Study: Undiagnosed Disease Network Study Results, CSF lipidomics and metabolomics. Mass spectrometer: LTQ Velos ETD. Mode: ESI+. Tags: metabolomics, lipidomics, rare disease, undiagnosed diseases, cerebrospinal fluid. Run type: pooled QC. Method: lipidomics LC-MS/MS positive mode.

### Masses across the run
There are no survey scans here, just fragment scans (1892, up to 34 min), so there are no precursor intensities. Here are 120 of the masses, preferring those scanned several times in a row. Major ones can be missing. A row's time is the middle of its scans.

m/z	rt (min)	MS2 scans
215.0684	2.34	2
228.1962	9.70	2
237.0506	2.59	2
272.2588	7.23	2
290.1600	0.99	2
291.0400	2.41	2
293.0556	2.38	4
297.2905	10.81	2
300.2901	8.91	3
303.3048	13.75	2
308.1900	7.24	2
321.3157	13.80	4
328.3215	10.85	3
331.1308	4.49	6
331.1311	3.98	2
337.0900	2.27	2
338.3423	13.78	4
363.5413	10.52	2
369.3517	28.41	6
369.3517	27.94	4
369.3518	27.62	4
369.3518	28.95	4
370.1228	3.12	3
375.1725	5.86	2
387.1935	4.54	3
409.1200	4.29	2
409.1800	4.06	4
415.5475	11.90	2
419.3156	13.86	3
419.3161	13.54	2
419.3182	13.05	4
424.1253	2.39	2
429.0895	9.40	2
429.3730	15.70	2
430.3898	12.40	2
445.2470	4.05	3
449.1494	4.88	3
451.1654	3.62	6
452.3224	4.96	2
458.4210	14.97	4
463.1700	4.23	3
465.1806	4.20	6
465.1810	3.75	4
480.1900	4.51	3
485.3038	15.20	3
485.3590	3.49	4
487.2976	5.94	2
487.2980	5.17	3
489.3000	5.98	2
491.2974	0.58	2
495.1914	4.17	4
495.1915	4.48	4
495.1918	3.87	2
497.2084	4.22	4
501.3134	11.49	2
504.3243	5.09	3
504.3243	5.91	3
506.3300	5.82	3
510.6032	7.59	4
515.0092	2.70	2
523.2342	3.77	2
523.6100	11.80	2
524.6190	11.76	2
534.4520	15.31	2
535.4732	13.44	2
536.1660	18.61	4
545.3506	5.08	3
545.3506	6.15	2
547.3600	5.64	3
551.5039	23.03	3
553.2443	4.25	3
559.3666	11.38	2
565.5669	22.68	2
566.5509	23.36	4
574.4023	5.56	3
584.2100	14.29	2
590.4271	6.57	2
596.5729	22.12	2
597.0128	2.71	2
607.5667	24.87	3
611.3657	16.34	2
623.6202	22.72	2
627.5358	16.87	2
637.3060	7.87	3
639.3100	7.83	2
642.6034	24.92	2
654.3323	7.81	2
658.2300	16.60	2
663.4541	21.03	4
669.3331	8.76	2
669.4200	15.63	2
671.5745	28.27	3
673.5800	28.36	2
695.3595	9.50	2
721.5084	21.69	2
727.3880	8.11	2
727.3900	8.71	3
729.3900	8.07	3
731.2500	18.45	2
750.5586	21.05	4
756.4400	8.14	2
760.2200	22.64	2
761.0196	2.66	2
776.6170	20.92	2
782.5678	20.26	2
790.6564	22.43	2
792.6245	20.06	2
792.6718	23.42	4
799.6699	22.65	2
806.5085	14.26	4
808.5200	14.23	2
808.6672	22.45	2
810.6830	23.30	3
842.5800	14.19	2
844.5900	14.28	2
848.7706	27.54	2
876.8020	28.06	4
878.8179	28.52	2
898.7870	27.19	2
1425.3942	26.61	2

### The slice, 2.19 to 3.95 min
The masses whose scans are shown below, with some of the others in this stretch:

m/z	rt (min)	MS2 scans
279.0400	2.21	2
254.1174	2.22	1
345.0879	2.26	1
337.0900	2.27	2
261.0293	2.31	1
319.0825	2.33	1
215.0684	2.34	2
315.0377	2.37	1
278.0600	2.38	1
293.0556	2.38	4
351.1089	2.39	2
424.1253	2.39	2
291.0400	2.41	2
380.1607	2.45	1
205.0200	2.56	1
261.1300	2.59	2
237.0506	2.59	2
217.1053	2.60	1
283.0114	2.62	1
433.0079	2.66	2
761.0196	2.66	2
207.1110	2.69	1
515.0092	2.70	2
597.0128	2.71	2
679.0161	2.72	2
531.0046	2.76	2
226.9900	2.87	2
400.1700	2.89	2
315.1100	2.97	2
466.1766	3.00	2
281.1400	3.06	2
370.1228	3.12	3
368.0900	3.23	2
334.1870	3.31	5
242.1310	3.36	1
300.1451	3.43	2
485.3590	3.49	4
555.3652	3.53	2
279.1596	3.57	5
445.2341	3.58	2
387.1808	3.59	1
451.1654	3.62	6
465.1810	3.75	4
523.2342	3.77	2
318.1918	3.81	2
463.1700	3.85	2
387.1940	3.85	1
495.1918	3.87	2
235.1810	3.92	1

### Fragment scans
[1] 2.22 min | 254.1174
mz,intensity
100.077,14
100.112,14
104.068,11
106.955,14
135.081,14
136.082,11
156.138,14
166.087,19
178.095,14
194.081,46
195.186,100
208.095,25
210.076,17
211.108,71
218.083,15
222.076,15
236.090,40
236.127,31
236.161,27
Ion formula probably C16H16NO2+. A better scan would help confirm this.

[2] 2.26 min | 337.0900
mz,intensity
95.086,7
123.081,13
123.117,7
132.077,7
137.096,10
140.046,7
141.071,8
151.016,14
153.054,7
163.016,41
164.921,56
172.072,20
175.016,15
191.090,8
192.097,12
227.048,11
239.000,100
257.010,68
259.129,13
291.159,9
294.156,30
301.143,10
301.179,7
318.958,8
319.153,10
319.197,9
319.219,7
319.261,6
Small ions: 172.072 C6H10N3O3+, 140.046 C5H6N3O2+, 123.117 C9H15+, 123.081 C8H11O+, 95.086 C7H11+. No confident formula. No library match.

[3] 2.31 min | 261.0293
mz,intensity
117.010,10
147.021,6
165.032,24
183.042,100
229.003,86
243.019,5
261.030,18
Reads as metal adduct ion.

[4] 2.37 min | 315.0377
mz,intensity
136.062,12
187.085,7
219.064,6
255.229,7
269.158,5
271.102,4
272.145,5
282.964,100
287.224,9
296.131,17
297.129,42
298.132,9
Ion formula probably C7H18NaO8P2+. A better scan would help confirm this.

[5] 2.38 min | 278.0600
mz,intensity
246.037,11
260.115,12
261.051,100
Ion formula probably C12H12N3O3S+. This ion alone may not settle the call. Much of the strong signal is not assigned to this ion.

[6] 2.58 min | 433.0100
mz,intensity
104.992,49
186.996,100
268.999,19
Reads as salt cluster ion (C10H15O10Na6+).

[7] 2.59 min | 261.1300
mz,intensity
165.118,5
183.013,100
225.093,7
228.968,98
Ion formula probably C10H22NaO6+. This ion alone may not settle the call. Much of the strong signal is not assigned to this ion.

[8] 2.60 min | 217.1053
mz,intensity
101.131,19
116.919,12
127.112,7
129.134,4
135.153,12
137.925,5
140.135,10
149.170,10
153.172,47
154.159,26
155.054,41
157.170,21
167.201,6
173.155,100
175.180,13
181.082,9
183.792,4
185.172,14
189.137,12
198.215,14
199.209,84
No confident formula. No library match.

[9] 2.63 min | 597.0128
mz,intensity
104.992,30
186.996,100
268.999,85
Reads as salt cluster ion (C14H21O14Na8+).

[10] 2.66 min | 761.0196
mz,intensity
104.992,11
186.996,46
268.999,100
Reads as salt cluster ion (C18H27O18Na10+).

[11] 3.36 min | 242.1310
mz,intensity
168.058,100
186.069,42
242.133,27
Likely threo-Dihydrobupropion, CC(NC(C)(C)C)C(O)c1cccc(Cl)c1 (C13H20ClNO, [M+H]+).
Assigned peaks: m/z 242.133 C13H21ClNO+ precursor; m/z 186.069 C9H13ClNO+ (piece *NC(C)C(O)c1cccc(Cl)c1); m/z 168.058 C9H11ClN+
Possible structures for C13H20ClNO [M+H]+ (probability): 78% threo-Dihydrobupropion, CC(NC(C)(C)C)C(O)c1cccc(Cl)c1; 22% something else

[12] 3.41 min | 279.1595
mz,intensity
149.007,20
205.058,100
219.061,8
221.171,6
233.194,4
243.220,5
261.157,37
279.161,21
Ion formula C16H23O4+; adduct and structure open. A better scan would help confirm this. Much of the strong signal is not assigned to this ion.

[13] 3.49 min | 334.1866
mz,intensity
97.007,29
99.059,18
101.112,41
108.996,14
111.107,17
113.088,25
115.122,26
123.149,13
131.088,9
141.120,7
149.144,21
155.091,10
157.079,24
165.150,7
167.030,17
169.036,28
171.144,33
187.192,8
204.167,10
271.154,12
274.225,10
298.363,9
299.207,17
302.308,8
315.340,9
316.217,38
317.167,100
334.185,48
Ion formula C15H28NO7+; adduct and structure open. A better scan would help confirm this. Much of the strong signal is not assigned to this ion.

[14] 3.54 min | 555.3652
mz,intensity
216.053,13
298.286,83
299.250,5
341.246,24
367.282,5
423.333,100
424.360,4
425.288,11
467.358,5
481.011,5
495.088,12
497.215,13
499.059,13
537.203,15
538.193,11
Ion formula probably C29H51N2O8+. A better scan would help confirm this.

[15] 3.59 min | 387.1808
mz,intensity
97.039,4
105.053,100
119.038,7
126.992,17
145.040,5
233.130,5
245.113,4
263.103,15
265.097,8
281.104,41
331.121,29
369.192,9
Ion formula probably C22H27O6+. A better scan would help confirm this.

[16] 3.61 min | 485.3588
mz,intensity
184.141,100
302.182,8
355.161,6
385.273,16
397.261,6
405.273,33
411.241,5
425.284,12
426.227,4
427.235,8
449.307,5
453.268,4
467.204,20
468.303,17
Ion formula probably C26H49N2O6+. A better scan would help confirm this. Much of the strong signal is not assigned to this ion.

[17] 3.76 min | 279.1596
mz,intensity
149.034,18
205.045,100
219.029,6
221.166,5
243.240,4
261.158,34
Ion formula C16H23O4+; adduct and structure open. A better scan would help confirm this. Much of the strong signal is not assigned to this ion.

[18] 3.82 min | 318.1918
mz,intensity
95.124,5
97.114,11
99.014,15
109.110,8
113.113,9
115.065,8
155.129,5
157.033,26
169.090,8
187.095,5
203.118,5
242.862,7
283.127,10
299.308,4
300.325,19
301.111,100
Ion formula C15H28NO6+; adduct and structure open. A better scan would help confirm this. Much of the strong signal is not assigned to this ion.

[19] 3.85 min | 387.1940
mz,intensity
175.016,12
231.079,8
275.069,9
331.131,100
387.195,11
Losses from the precursor: C4H8 to 331.131. Candidate ion formulas, none certain: C19H32O6P+, score 0.23. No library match.

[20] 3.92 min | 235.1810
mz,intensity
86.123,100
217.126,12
Ion formula probably C14H23N2O+. A better scan would help confirm this. Much of the strong signal is not assigned to this ion.

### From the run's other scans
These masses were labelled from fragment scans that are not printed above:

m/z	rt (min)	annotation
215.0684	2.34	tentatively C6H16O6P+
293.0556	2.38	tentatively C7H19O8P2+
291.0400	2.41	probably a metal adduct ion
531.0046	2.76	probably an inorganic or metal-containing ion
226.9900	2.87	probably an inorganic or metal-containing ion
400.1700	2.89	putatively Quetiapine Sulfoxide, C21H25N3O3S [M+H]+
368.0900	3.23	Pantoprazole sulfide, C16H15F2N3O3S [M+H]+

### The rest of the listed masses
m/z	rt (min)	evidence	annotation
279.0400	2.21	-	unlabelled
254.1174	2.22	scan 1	tentatively C16H16NO2+
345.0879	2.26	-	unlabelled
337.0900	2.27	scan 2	unlabelled
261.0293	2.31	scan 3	probably a metal adduct ion
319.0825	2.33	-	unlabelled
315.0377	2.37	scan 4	tentatively C7H18NaO8P2+
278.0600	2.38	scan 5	tentatively C12H12N3O3S+ (the spectrum may be mixed)
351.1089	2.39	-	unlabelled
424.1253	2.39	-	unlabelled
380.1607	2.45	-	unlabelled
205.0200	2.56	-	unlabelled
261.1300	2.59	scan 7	tentatively C10H22NaO6+ (the spectrum may be mixed)
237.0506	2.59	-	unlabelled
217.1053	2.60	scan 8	unlabelled
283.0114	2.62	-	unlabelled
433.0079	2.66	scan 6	probably a salt cluster ion
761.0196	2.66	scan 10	probably a salt cluster ion
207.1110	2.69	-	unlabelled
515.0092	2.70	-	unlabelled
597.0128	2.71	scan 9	probably a salt cluster ion
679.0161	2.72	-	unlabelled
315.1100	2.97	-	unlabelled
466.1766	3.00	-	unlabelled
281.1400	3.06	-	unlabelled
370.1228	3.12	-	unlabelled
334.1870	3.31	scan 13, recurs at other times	probably C15H28NO7+ (the spectrum may be mixed) (perhaps background, or a peak's tail)
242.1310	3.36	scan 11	likely threo-Dihydrobupropion, C13H20ClNO [M+H]+
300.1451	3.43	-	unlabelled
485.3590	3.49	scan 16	tentatively C26H49N2O6+ (the spectrum may be mixed)
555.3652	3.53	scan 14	tentatively C29H51N2O8+
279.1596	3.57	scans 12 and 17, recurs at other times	probably C16H23O4+ (the spectrum may be mixed) (perhaps background, or a peak's tail)
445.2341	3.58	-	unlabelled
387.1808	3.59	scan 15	tentatively C22H27O6+
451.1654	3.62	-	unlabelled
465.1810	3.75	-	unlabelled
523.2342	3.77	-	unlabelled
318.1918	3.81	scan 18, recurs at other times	probably C15H28NO6+ (the spectrum may be mixed) (perhaps background, or a peak's tail)
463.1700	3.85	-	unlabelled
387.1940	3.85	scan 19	unlabelled
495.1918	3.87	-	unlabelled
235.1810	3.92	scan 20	tentatively C14H23N2O+ (the spectrum may be mixed)